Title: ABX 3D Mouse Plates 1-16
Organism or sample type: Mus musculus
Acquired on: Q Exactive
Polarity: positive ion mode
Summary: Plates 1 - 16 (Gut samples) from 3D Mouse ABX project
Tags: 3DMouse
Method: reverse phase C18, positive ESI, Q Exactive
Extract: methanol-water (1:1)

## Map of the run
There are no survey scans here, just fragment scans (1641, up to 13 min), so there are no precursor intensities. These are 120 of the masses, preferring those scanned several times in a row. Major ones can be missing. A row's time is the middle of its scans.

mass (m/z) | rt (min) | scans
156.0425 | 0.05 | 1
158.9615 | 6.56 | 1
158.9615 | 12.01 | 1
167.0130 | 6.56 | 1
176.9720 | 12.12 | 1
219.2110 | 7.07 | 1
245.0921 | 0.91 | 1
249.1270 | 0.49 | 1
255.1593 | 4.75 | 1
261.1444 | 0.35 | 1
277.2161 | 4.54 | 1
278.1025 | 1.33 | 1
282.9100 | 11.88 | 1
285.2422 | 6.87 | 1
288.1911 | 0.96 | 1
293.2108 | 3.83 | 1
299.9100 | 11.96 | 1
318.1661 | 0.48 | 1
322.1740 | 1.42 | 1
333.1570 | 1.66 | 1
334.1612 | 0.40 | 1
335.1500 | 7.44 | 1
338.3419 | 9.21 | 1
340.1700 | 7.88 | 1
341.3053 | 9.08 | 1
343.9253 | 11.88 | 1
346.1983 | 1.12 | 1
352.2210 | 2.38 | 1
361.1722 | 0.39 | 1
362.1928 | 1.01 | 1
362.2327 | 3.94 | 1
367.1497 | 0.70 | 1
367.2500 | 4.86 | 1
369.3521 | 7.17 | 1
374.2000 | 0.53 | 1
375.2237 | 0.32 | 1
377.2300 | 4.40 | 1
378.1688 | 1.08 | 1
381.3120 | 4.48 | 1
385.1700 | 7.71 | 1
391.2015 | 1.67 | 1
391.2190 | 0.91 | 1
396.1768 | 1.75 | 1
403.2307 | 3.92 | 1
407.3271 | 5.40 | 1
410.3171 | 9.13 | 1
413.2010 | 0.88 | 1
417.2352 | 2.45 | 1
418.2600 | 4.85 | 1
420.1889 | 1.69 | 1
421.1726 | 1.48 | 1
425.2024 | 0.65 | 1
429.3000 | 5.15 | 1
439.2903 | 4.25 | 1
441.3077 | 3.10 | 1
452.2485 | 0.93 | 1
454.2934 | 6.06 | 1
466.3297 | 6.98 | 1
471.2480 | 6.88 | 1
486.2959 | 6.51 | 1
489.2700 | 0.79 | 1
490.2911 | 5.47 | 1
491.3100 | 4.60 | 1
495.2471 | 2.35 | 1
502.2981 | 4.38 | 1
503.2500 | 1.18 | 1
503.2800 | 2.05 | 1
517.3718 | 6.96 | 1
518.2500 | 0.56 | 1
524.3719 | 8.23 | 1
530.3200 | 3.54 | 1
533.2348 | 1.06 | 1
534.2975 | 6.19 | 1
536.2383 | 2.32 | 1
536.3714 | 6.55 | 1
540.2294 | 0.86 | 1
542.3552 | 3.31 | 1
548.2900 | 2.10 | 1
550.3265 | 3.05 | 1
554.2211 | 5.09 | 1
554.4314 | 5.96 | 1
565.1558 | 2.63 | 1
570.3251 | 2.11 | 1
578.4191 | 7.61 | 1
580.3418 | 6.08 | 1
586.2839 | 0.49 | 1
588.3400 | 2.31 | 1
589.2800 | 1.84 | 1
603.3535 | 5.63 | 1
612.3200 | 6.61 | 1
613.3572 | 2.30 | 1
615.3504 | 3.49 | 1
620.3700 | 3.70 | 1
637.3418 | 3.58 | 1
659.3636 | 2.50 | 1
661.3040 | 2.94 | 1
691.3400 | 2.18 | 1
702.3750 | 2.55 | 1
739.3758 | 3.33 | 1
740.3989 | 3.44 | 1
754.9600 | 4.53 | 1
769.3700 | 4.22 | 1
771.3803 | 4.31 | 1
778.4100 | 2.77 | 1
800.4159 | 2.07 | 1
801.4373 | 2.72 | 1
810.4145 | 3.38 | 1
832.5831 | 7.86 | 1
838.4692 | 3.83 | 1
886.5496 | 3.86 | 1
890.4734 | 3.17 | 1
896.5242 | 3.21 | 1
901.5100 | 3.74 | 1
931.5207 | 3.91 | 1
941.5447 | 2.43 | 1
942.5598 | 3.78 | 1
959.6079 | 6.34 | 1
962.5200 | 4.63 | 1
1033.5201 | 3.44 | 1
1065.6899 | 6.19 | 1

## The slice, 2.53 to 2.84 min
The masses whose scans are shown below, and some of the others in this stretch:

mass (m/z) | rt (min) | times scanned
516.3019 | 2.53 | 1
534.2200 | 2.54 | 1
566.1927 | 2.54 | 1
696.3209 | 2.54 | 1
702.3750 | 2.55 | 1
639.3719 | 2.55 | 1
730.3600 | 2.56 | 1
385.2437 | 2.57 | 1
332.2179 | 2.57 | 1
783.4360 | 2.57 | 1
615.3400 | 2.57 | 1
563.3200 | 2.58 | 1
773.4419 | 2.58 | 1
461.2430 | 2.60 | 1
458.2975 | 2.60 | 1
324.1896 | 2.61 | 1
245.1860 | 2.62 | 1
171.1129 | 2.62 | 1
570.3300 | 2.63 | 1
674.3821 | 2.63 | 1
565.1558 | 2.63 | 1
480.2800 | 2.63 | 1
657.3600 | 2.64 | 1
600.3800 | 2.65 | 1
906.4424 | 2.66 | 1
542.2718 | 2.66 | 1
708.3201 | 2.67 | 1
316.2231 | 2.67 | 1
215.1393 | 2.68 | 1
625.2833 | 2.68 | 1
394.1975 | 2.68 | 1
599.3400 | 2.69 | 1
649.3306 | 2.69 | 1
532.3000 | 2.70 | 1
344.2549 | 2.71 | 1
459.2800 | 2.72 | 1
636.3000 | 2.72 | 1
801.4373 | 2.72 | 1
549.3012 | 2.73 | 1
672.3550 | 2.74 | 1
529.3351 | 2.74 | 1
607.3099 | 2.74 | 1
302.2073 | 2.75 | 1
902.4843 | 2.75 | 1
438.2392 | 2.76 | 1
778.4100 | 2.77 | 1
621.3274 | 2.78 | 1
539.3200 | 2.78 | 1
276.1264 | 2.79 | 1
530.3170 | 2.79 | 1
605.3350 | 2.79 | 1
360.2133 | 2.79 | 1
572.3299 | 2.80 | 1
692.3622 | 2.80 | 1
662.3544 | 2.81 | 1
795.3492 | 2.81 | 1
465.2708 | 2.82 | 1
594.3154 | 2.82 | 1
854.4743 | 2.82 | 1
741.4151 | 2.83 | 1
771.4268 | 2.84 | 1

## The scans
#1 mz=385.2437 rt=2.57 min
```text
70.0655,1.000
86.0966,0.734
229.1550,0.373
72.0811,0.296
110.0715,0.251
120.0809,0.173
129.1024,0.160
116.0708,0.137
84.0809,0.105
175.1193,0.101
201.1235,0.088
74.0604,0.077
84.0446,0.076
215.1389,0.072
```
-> C18H33N4O5+; most likely C18H32N4O5 as [M+H]+. No structure assigned.
Peaks: 70.0655: C4H8N+; 72.0811: C4H10N+; 74.0604: C3H8NO+; 84.0446: C4H6NO+; 84.0809: C5H10N+; 86.0966: C5H12N+; 110.0715: C5H8N3+; 116.0708: C5H10NO2+; 120.0809: C8H10N+; 129.1024: C6H13N2O+; 175.1193: C6H15N4O2+; 201.1235: C9H17N2O3+; 215.1389: C10H19N2O3+; 229.1550: C11H21N2O3+

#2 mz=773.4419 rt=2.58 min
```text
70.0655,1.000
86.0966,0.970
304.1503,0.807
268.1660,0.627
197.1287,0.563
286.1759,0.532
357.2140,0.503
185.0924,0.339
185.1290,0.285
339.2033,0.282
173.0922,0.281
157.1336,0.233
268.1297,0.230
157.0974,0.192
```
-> Ion formula probably C34H61N8O12+.
Peaks: 70.0655: C4H8N+; 86.0966: C5H12N+; 157.0974: C7H13N2O2+; 157.1336: C8H17N2O+; 173.0922: C7H13N2O3+; 185.0924: C8H13N2O3+; 185.1290: C9H17N2O2+; 197.1287: C10H17N2O2+; 268.1297: C12H18N3O4+; 268.1660: C13H22N3O3+; 286.1759: C13H24N3O4+; 304.1503: C12H22N3O6+

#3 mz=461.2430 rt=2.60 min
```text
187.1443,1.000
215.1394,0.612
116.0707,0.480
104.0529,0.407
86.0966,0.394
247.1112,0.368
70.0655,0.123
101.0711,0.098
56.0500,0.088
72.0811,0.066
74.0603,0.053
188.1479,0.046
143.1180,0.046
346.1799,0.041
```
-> C20H37N4O6S+; most likely C20H36N4O6S as [M+H]+. No structure assigned.
Peaks: 56.0500: C3H6N+; 70.0655: C4H8N+; 72.0811: C4H10N+; 74.0603: C3H8NO+; 86.0966: C5H12N+; 101.0711: C4H9N2O+; 104.0529: C4H10NS+; 116.0707: C5H10NO2+; 143.1180: C7H15N2O+; 187.1443: C9H19N2O2+; 215.1394: C10H19N2O3+; 346.1799: C15H28N3O4S+

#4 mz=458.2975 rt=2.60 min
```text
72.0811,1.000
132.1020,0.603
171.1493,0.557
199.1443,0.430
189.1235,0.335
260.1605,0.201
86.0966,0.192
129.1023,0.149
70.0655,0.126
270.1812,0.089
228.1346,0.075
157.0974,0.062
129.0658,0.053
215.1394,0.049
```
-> C21H40N5O6+; most likely C21H39N5O6 as [M+H]+. No structure assigned.
Peaks: 70.0655: C4H8N+; 72.0811: C4H10N+; 86.0966: C5H12N+; 129.0658: C5H9N2O2+; 129.1023: C6H13N2O+; 132.1020: C6H14NO2+; 157.0974: C7H13N2O2+; 171.1493: C9H19N2O+; 189.1235: C8H17N2O3+; 199.1443: C10H19N2O2+; 215.1394: C10H19N2O3+; 228.1346: C10H18N3O3+; 260.1605: C11H22N3O4+; 270.1812: C13H24N3O3+
Possible structures for C21H39N5O6 [M+H]+ (probability): CC(C)CC(NC(=O)CNC(=O)C(C)NC(=O)C(NC(=O)C(N)C(C)C)C(C)C)C(=O)O (in silico) (0.11); something else (0.89)

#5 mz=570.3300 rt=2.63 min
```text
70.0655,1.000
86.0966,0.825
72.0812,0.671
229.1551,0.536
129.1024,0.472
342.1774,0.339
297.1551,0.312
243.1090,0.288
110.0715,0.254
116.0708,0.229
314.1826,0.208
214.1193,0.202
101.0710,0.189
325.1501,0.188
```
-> By mass alone: 129.1024 C6H13N2O+, 116.0708 C5H10NO2+, 110.0715 C5H8N3+, 101.0710 C4H9N2O+, 86.0966 C5H12N+, 72.0812 C4H10N+, 70.0655 C4H8N+. Commonly read as 110.0715 (histidine immonium), 86.0966 (leucine or isoleucine immonium), 70.0655 (proline immonium), though other structures fit. No confident formula. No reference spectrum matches.

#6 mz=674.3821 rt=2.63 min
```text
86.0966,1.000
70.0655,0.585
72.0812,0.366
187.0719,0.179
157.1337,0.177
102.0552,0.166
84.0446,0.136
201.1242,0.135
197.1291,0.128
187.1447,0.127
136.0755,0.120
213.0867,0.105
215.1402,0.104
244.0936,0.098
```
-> Ion formula probably C28H52N9O10+. Another ion of the same compound would help confirm this.
Peaks: 70.0655: C4H8N+; 72.0812: C4H10N+; 84.0446: C4H6NO+; 86.0966: C5H12N+; 102.0552: C4H8NO2+; 136.0755: C8H10NO+; 157.1337: C8H17N2O+; 187.0719: C7H11N2O4+; 187.1447: C9H19N2O2+; 197.1291: C10H17N2O2+; 201.1242: C9H17N2O3+; 213.0867: C9H13N2O4+; 215.1402: C10H19N2O3+

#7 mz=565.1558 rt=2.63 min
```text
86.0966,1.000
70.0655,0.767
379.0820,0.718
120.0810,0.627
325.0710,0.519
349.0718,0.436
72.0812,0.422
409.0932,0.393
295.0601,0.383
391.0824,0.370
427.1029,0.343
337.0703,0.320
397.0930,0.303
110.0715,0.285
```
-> By mass alone: 120.0810 C8H10N+, 110.0715 C5H8N3+, 86.0966 C5H12N+, 72.0812 C4H10N+, 70.0655 C4H8N+. Commonly read as 120.0810 (phenylalanine immonium), 110.0715 (histidine immonium), 86.0966 (leucine or isoleucine immonium), though other structures fit. Formula candidates: C27H25N4O10+ 0.09. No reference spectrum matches.

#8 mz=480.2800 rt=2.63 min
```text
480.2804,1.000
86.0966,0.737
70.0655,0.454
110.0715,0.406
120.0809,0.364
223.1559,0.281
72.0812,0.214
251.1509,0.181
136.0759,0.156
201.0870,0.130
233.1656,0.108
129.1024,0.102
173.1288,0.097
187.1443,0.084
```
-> By mass alone: 173.1288 C8H17N2O2+, 136.0759 C8H10NO+, 129.1024 C6H13N2O+, 120.0809 C8H10N+, 110.0715 C5H8N3+, 86.0966 C5H12N+, 72.0812 C4H10N+, 70.0655 C4H8N+. Commonly read as 136.0759 (tyrosine immonium), 120.0809 (phenylalanine immonium), 110.0715 (histidine immonium), though other structures fit. No confident formula. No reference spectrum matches.

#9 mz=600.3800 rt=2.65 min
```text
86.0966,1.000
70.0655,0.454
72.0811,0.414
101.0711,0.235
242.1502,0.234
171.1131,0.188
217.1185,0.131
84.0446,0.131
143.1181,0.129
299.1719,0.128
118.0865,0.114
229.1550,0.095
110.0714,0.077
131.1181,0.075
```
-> By mass alone: 171.1131 C8H15N2O2+, 143.1181 C7H15N2O+, 131.1181 C6H15N2O+, 118.0865 C5H12NO2+, 110.0714 C5H8N3+, 101.0711 C4H9N2O+, 86.0966 C5H12N+, 84.0446 C4H6NO+, 72.0811 C4H10N+, 70.0655 C4H8N+. Commonly read as 86.0966 (leucine or isoleucine immonium), 70.0655 (proline immonium), though other structures fit. Formula candidates: C29H54N5O6S+ 0.21. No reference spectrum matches.

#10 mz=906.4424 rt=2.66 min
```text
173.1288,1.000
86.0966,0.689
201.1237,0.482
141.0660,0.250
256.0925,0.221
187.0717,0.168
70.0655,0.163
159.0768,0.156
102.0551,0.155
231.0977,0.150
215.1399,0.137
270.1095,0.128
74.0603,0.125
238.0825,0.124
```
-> C37H64N9O17+; most likely C37H63N9O17 as [M+H]+. No structure assigned.
Peaks: 70.0655: C4H8N+; 74.0603: C3H8NO+; 86.0966: C5H12N+; 102.0551: C4H8NO2+; 141.0660: C6H9N2O2+; 159.0768: C6H11N2O3+; 173.1288: C8H17N2O2+; 187.0717: C7H11N2O4+; 201.1237: C9H17N2O3+; 215.1399: C10H19N2O3+; 231.0977: C9H15N2O5+; 238.0825: C10H12N3O4+; 256.0925: C10H14N3O5+

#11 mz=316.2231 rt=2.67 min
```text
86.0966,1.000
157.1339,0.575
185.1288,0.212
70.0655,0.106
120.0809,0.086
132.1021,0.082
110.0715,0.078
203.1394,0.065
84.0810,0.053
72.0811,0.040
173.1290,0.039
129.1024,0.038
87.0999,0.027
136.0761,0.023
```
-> Tentatively Ala-Leu-Ile, CCC(C)C(NC(=O)C(CC(C)C)NC(=O)C(C)N)C(=O)O or a related isomer (C15H29N3O4, [M+H]+).
Peaks: 70.0655: C4H8N+; 84.0810: C5H10N+; 86.0966: C5H12N+; 110.0715: C5H8N3+; 120.0809: C8H10N+; 132.1021: C6H14NO2+; 157.1339: C8H17N2O+; 185.1288: C9H17N2O2+; 203.1394: C9H19N2O3+

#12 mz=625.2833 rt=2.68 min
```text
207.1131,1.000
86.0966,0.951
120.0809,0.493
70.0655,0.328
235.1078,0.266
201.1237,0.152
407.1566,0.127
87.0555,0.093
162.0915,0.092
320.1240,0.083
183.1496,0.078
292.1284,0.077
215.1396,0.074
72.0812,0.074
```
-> Ion formula probably C27H41N6O11+.
Peaks: 70.0655: C4H8N+; 72.0812: C4H10N+; 86.0966: C5H12N+; 87.0555: C3H7N2O+; 120.0809: C8H10N+; 162.0915: C10H12NO+; 183.1496: C10H19N2O+; 201.1237: C9H17N2O3+; 207.1131: C11H15N2O2+; 215.1396: C10H19N2O3+; 235.1078: C12H15N2O3+; 320.1240: C15H18N3O5+

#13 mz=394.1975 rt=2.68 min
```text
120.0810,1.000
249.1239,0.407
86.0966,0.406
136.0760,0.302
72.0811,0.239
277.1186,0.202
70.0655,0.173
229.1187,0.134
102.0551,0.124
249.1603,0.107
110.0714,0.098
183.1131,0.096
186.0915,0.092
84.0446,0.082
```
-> C19H28N3O6+; most likely C19H27N3O6 as [M+H]+. No structure assigned.
Peaks: 70.0655: C4H8N+; 72.0811: C4H10N+; 84.0446: C4H6NO+; 86.0966: C5H12N+; 102.0551: C4H8NO2+; 110.0714: C5H8N3+; 120.0810: C8H10N+; 136.0760: C8H10NO+; 183.1131: C9H15N2O2+; 186.0915: C12H12NO+; 229.1187: C10H17N2O4+; 249.1239: C13H17N2O3+; 249.1603: C14H21N2O2+; 277.1186: C14H17N2O4+
Possible structures for C19H27N3O6 [M+H]+ (probability): Phe-Glu-Val, CC(C)C(NC(=O)C(CCC(=O)O)NC(=O)C(N)Cc1ccccc1)C(=O)O (0.24); Glu-Phe-Val, CC(C)C(NC(=O)C(Cc1ccccc1)NC(=O)C(N)CCC(=O)O)C(=O)O (0.08); something else (0.68)

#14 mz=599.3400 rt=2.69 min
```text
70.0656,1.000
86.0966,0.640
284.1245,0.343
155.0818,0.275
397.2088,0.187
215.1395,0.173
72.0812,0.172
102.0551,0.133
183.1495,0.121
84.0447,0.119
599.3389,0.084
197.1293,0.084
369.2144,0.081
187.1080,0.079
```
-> Ion formula probably C27H47N6O9+.
Peaks: 70.0656: C4H8N+; 72.0812: C4H10N+; 84.0447: C4H6NO+; 86.0966: C5H12N+; 102.0551: C4H8NO2+; 155.0818: C7H11N2O2+; 183.1495: C10H19N2O+; 187.1080: C8H15N2O3+; 197.1293: C10H17N2O2+; 215.1395: C10H19N2O3+; 284.1245: C12H18N3O5+; 369.2144: C17H29N4O5+; 397.2088: C18H29N4O6+; 599.3389: C27H47N6O9+ precursor

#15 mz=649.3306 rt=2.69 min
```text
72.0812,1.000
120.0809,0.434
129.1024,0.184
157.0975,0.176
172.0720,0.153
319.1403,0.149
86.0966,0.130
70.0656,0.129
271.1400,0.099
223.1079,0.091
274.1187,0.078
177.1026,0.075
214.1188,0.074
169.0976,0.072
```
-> C29H45N8O9+; most likely C29H44N8O9 as [M+H]+. No structure assigned.
Peaks: 70.0656: C4H8N+; 72.0812: C4H10N+; 86.0966: C5H12N+; 120.0809: C8H10N+; 129.1024: C6H13N2O+; 157.0975: C7H13N2O2+; 169.0976: C8H13N2O2+; 172.0720: C6H10N3O3+; 177.1026: C10H13N2O+; 214.1188: C9H16N3O3+; 223.1079: C11H15N2O3+; 274.1187: C14H16N3O3+

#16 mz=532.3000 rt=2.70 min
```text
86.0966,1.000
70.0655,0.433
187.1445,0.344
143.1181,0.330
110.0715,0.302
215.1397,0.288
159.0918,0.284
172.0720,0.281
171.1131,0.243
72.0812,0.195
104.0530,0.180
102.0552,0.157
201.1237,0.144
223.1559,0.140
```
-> C23H42N5O9+; most likely C23H41N5O9 as [M+H]+. No structure assigned. This scan alone may not settle the call.
Peaks: 70.0655: C4H8N+; 72.0812: C4H10N+; 86.0966: C5H12N+; 102.0552: C4H8NO2+; 110.0715: C5H8N3+; 143.1181: C7H15N2O+; 159.0918: C10H11N2+; 171.1131: C8H15N2O2+; 172.0720: C6H10N3O3+; 187.1445: C9H19N2O2+; 201.1237: C9H17N2O3+; 215.1397: C10H19N2O3+; 223.1559: C11H19N4O+

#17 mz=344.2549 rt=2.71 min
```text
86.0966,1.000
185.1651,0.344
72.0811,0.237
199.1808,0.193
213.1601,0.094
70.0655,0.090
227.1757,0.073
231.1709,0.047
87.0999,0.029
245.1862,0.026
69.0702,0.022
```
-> Tentatively Val-Leu-Ile, CCC(C)C(NC(=O)C(CC(C)C)NC(=O)C(N)C(C)C)C(=O)O or a related isomer (C17H33N3O4, [M+H]+).
Peaks: 70.0655: C4H8N+; 72.0811: C4H10N+; 86.0966: C5H12N+; 185.1651: C10H21N2O+; 199.1808: C11H23N2O+; 213.1601: C11H21N2O2+; 227.1757: C12H23N2O2+; 231.1709: C11H23N2O3+

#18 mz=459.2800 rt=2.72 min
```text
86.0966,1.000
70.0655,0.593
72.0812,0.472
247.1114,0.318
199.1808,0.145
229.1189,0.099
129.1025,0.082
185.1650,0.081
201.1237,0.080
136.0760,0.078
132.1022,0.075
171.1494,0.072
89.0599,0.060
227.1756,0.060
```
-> Ion formula probably C21H39N4O7+.
Peaks: 70.0655: C4H8N+; 72.0812: C4H10N+; 86.0966: C5H12N+; 89.0599: C4H9O2+; 129.1025: C6H13N2O+; 132.1022: C6H14NO2+; 136.0760: C8H10NO+; 171.1494: C9H19N2O+; 185.1650: C10H21N2O+; 199.1808: C11H23N2O+; 201.1237: C9H17N2O3+; 227.1756: C12H23N2O2+; 229.1189: C10H17N2O4+; 247.1114: C18H15O+

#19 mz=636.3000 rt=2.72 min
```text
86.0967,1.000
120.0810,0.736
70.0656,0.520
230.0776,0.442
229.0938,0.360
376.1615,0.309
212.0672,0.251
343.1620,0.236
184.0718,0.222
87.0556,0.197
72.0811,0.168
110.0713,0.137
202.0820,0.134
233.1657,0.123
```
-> C28H42N7O10+; most likely C28H41N7O10 as [M+H]+. No structure assigned.
Peaks: 70.0656: C4H8N+; 72.0811: C4H10N+; 86.0967: C5H12N+; 87.0556: C3H7N2O+; 110.0713: C5H8N3+; 120.0810: C8H10N+; 184.0718: C7H10N3O3+; 202.0820: C7H12N3O4+; 212.0672: C8H10N3O4+; 229.0938: C8H13N4O4+; 230.0776: C8H12N3O5+; 233.1657: C14H21N2O+; 343.1620: C14H23N4O6+

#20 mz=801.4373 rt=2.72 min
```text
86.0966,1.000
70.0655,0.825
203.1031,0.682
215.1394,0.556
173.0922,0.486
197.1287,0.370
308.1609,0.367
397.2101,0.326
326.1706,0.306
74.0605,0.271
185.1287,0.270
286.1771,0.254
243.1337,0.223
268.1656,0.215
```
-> By mass alone: 173.0922 C7H13N2O3+, 86.0966 C5H12N+, 74.0605 C3H8NO+, 70.0655 C4H8N+. Commonly read as 86.0966 (leucine or isoleucine immonium), 70.0655 (proline immonium), though other structures fit. No confident formula. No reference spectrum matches.

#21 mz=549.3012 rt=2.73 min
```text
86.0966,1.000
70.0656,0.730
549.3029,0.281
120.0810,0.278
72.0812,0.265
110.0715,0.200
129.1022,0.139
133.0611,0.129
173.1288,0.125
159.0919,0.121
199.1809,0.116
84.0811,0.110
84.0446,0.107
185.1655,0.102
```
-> By mass alone: 173.1288 C8H17N2O2+, 159.0919 C10H11N2+, 129.1022 C6H13N2O+, 120.0810 C8H10N+, 110.0715 C5H8N3+, 86.0966 C5H12N+, 84.0811 C5H10N+, 84.0446 C4H6NO+, 72.0812 C4H10N+, 70.0656 C4H8N+. Commonly read as 120.0810 (phenylalanine immonium), 110.0715 (histidine immonium), 86.0966 (leucine or isoleucine immonium), though other structures fit. No confident formula. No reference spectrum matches.

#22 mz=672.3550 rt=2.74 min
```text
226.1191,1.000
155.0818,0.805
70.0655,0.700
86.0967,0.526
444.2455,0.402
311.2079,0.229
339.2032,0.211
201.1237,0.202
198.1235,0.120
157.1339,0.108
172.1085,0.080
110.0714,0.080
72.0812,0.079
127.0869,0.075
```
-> Ion formula probably C29H50N7O11+.
Peaks: 70.0655: C4H8N+; 72.0812: C4H10N+; 86.0967: C5H12N+; 110.0714: C5H8N3+; 127.0869: C6H11N2O+; 155.0818: C7H11N2O2+; 157.1339: C8H17N2O+; 172.1085: C7H14N3O2+; 198.1235: C9H16N3O2+; 201.1237: C9H17N2O3+; 226.1191: C10H16N3O3+

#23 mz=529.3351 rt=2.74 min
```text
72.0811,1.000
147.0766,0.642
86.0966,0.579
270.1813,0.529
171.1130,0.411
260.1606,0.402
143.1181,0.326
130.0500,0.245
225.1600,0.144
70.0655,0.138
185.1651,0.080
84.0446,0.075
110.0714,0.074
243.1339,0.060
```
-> C24H45N6O7+; most likely C24H44N6O7 as [M+H]+. No structure assigned. Class: Carboxylic acids and derivatives.
Peaks: 70.0655: C4H8N+; 72.0811: C4H10N+; 84.0446: C4H6NO+; 86.0966: C5H12N+; 110.0714: C5H8N3+; 130.0500: C5H8NO3+; 143.1181: C7H15N2O+; 147.0766: C5H11N2O3+; 171.1130: C8H15N2O2+; 185.1651: C10H21N2O+; 225.1600: C12H21N2O2+; 243.1339: C11H19N2O4+; 260.1606: C11H22N3O4+; 270.1813: C13H24N3O3+

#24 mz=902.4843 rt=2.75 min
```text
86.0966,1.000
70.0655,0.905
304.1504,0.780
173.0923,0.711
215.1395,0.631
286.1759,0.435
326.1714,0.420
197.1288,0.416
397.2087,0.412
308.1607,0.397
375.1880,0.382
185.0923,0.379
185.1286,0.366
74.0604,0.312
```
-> Ion formula probably C39H68N9O15+.
Peaks: 70.0655: C4H8N+; 74.0604: C3H8NO+; 86.0966: C5H12N+; 173.0923: C7H13N2O3+; 185.0923: C8H13N2O3+; 185.1286: C9H17N2O2+; 197.1288: C10H17N2O2+; 215.1395: C10H19N2O3+; 286.1759: C13H24N3O4+; 304.1504: C12H22N3O6+; 308.1607: C15H22N3O4+; 326.1714: C15H24N3O5+

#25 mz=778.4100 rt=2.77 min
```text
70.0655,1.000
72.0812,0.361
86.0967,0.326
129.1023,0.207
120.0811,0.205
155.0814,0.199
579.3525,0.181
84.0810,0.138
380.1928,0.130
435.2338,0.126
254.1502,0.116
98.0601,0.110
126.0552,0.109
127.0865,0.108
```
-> Ion formula probably C35H56N9O11+. Another ion of the same compound would help confirm this.
Peaks: 70.0655: C4H8N+; 72.0812: C4H10N+; 84.0810: C5H10N+; 86.0967: C5H12N+; 98.0601: C5H8NO+; 120.0811: C8H10N+; 126.0552: C6H8NO2+; 127.0865: C6H11N2O+; 129.1023: C6H13N2O+; 155.0814: C7H11N2O2+; 254.1502: C12H20N3O3+; 435.2338: C19H35N2O9+

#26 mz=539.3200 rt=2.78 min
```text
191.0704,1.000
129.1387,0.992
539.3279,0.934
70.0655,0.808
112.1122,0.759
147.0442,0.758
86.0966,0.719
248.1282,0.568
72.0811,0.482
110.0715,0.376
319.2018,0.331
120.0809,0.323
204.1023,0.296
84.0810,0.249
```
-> By mass alone: 129.1387 C7H17N2+, 120.0809 C8H10N+, 112.1122 C7H14N+, 110.0715 C5H8N3+, 86.0966 C5H12N+, 84.0810 C5H10N+, 72.0811 C4H10N+, 70.0655 C4H8N+. Commonly read as 120.0809 (phenylalanine immonium), 110.0715 (histidine immonium), 86.0966 (leucine or isoleucine immonium), though other structures fit. No confident formula. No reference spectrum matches.

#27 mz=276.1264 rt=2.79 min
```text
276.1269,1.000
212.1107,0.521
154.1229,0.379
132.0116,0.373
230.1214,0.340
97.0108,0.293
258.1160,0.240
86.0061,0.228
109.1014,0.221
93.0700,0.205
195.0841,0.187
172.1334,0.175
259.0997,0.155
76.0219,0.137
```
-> Tentatively 2-(7-carboxyheptyl)-1,3-thiazolidine-4-carboxylic acid, O=C(O)CCCCCCCC1NC(C(=O)O)CS1 (C12H21NO4S, [M+H]+).
Peaks: 76.0219: C2H6NS+; 86.0061: C3H4NS+; 93.0700: C7H9+; 97.0108: C5H5S+; 109.1014: C8H13+; 132.0116: C4H6NO2S+; 154.1229: C9H16NO+; 172.1334: C9H18NO2+; 195.0841: C11H15OS+; 212.1107: C11H18NOS+; 230.1214: C11H20NO2S+; 258.1160: C12H20NO3S+; 259.0997: C12H19O4S+; 276.1269: C12H22NO4S+ precursor
Possible structures for C12H21NO4S [M+H]+ (probability): 2-(7-carboxyheptyl)-1,3-thiazolidine-4-carboxylic acid, O=C(O)CCCCCCCC1NC(C(=O)O)CS1 (0.68); something else (0.32)

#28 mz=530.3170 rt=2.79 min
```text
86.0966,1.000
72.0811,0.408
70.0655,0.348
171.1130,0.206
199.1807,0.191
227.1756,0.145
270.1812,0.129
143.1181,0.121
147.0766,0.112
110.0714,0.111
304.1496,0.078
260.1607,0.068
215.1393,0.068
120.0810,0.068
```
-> C24H44N5O8+; most likely C24H43N5O8 as [M+H]+. No structure assigned. This scan alone may not settle the call.
Peaks: 70.0655: C4H8N+; 72.0811: C4H10N+; 86.0966: C5H12N+; 110.0714: C5H8N3+; 120.0810: C8H10N+; 143.1181: C7H15N2O+; 147.0766: C5H11N2O3+; 171.1130: C8H15N2O2+; 199.1807: C11H23N2O+; 215.1393: C10H19N2O3+; 227.1756: C12H23N2O2+; 260.1607: C11H22N3O4+; 270.1812: C13H24N3O3+

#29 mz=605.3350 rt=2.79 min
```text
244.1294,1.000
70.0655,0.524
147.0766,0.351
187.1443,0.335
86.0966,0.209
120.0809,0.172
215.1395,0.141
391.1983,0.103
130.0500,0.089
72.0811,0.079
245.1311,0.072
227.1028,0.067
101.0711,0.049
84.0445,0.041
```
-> By mass alone: 147.0766 C5H11N2O3+, 130.0500 C5H8NO3+, 120.0809 C8H10N+, 86.0966 C5H12N+, 72.0811 C4H10N+, 70.0655 C4H8N+. Commonly read as 120.0809 (phenylalanine immonium), 86.0966 (leucine or isoleucine immonium), 70.0655 (proline immonium), though other structures fit. No confident formula. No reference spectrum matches.

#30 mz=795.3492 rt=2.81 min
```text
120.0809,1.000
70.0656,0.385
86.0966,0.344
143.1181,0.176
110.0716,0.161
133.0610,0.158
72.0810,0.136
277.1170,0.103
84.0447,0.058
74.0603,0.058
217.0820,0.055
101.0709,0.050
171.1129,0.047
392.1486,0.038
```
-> By mass alone: 143.1181 C7H15N2O+, 120.0809 C8H10N+, 110.0716 C5H8N3+, 101.0709 C4H9N2O+, 86.0966 C5H12N+, 84.0447 C4H6NO+, 74.0603 C3H8NO+, 72.0810 C4H10N+, 70.0656 C4H8N+. Commonly read as 120.0809 (phenylalanine immonium), 110.0716 (histidine immonium), 86.0966 (leucine or isoleucine immonium), though other structures fit. No confident formula. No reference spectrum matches.

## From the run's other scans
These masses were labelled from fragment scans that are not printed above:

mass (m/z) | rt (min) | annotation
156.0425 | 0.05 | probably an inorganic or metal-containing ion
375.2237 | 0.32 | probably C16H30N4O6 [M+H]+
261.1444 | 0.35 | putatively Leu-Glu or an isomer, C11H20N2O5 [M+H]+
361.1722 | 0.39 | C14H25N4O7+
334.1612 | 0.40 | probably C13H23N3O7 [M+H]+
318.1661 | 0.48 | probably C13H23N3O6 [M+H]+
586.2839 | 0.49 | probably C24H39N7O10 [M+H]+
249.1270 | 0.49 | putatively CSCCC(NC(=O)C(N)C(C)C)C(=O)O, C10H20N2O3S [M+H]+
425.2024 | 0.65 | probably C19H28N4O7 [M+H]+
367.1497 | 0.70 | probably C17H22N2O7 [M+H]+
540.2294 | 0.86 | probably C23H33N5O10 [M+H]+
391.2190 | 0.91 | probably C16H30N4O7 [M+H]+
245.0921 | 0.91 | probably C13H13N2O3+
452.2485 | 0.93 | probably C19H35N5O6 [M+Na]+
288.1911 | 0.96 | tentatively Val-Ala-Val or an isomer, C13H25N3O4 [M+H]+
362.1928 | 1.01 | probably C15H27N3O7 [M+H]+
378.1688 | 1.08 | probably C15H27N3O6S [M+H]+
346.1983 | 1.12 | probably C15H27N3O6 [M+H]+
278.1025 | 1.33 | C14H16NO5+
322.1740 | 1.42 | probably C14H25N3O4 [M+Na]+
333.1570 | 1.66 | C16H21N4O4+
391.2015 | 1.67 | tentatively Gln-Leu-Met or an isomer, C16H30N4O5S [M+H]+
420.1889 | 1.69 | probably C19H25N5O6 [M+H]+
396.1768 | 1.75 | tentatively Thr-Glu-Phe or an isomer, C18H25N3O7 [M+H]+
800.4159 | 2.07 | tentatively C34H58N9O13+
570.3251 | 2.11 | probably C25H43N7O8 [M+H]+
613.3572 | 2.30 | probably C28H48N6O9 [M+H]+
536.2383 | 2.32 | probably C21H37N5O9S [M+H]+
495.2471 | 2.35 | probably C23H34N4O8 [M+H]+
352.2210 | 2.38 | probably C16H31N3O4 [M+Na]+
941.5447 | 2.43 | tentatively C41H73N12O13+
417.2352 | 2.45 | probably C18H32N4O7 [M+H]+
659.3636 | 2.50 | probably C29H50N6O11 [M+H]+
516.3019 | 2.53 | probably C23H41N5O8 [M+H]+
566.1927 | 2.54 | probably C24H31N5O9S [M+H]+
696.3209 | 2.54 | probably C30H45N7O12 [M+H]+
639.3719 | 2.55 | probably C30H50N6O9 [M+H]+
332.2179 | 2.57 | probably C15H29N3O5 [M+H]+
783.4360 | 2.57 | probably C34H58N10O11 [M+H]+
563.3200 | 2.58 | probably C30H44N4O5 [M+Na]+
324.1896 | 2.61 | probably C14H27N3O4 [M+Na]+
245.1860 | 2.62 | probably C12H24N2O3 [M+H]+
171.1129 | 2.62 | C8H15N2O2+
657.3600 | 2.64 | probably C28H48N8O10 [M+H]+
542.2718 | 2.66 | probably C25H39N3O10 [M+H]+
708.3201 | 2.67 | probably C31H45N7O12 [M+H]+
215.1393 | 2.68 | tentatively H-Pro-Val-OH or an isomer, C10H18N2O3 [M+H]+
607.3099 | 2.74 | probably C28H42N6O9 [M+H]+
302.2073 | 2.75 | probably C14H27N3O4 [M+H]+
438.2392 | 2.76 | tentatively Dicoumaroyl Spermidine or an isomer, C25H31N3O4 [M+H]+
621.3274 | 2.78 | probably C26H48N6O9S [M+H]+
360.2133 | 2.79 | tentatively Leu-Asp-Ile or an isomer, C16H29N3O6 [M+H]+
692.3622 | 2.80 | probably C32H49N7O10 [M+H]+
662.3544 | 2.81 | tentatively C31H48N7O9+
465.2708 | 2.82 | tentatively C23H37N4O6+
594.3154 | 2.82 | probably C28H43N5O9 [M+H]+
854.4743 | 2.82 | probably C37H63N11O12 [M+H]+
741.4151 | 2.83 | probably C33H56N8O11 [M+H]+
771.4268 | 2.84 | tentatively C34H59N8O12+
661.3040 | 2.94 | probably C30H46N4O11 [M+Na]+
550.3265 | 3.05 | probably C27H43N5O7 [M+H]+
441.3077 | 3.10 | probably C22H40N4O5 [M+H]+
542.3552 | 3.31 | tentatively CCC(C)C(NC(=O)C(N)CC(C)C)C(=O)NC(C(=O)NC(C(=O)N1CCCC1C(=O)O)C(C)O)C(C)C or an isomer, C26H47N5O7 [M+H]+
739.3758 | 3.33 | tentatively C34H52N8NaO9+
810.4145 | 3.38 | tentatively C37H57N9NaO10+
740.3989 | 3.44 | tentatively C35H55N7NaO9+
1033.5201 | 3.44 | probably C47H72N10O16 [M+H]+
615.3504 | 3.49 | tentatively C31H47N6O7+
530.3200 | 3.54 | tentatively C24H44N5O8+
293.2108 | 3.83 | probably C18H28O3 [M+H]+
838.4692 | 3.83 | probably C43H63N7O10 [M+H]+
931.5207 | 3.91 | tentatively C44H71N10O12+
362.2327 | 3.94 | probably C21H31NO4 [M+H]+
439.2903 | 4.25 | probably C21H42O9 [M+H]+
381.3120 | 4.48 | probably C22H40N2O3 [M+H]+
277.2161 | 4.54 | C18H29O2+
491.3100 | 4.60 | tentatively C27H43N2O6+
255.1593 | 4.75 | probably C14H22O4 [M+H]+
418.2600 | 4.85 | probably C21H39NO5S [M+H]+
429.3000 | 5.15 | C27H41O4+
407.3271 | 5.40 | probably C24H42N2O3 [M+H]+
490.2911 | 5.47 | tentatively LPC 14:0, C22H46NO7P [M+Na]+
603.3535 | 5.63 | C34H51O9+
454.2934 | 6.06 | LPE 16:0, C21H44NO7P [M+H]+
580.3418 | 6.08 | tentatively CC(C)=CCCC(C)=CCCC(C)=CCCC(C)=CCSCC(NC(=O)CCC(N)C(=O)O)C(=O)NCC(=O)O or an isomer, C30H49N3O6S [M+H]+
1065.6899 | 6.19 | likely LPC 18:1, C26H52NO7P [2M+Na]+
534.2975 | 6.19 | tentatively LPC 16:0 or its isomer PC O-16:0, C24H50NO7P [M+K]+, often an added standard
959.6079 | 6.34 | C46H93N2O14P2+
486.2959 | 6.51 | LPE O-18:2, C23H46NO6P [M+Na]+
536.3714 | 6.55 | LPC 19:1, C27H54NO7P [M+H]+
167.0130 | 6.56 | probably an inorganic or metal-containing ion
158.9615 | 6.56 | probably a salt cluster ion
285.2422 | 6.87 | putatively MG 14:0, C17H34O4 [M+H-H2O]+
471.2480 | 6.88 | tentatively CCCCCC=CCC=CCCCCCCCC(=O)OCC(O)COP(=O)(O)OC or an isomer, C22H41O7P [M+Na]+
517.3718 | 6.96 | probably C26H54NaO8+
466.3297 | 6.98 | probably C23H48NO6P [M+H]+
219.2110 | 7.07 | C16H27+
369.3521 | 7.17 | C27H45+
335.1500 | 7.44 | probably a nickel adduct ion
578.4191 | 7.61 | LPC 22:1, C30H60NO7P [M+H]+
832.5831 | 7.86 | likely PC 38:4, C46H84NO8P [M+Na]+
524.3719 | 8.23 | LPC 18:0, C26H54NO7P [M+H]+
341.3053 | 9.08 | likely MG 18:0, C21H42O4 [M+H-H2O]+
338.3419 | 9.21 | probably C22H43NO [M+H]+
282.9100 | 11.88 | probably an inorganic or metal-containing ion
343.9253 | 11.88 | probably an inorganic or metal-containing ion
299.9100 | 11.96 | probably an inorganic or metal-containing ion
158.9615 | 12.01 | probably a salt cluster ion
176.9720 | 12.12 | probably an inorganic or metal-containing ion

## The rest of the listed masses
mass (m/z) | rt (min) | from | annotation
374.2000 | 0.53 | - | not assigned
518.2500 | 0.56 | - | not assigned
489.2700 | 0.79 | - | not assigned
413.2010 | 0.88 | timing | probably [M+Na]+ of the molecule that gives 391.2190 (C16H30N4O7)
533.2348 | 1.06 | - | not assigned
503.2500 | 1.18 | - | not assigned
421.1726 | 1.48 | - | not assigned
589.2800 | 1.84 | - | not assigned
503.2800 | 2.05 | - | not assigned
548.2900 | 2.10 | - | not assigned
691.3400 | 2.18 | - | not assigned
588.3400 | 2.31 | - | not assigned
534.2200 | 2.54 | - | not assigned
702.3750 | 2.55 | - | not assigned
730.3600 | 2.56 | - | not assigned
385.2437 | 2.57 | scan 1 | probably C18H32N4O5 [M+H]+
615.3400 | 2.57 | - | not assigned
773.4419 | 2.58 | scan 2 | tentatively C34H61N8O12+
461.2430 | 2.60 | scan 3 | probably C20H36N4O6S [M+H]+
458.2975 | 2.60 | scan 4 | probably C21H39N5O6 [M+H]+
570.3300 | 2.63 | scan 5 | not assigned
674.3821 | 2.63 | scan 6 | tentatively C28H52N9O10+
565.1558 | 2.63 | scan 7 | not assigned
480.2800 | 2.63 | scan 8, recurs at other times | not assigned (perhaps background, or a peak's tail)
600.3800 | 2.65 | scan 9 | not assigned
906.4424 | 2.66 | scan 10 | probably C37H63N9O17 [M+H]+
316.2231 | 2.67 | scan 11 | tentatively Ala-Leu-Ile or an isomer, C15H29N3O4 [M+H]+
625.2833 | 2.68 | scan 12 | tentatively C27H41N6O11+
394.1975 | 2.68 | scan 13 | probably C19H27N3O6 [M+H]+
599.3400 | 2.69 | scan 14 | tentatively C27H47N6O9+
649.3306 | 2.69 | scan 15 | probably C29H44N8O9 [M+H]+
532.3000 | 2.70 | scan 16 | probably C23H41N5O9 [M+H]+
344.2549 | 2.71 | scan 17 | tentatively Val-Leu-Ile or an isomer, C17H33N3O4 [M+H]+
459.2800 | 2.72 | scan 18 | tentatively C21H39N4O7+
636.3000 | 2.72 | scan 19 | probably C28H41N7O10 [M+H]+
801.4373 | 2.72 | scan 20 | not assigned
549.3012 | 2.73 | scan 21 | not assigned
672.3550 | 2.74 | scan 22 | tentatively C29H50N7O11+
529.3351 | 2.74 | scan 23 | probably C24H44N6O7 [M+H]+
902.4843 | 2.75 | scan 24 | tentatively C39H68N9O15+
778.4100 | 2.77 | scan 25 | tentatively C35H56N9O11+
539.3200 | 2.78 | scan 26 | not assigned
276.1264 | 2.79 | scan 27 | tentatively 2-(7-carboxyheptyl)-1,3-thiazolidine-4-carboxylic acid, C12H21NO4S [M+H]+
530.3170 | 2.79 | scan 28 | probably C24H43N5O8 [M+H]+
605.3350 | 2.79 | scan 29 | not assigned
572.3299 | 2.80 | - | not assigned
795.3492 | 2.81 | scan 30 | not assigned
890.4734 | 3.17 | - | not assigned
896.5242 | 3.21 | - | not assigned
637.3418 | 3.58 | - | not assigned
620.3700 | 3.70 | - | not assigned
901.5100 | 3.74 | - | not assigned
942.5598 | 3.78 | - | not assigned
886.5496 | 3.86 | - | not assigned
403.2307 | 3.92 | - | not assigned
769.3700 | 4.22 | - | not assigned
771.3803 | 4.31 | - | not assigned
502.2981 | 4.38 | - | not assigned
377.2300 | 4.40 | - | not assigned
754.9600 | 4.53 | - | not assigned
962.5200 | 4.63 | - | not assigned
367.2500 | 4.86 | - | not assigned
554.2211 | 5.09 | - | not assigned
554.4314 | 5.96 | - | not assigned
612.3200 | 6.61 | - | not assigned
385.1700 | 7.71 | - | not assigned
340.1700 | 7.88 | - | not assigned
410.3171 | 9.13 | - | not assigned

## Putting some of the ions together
- At 0.91 min, 2 masses probably come from one molecule, C16H30N4O7: 391.2190 [M+H]+ and 413.2010 [M+Na]+.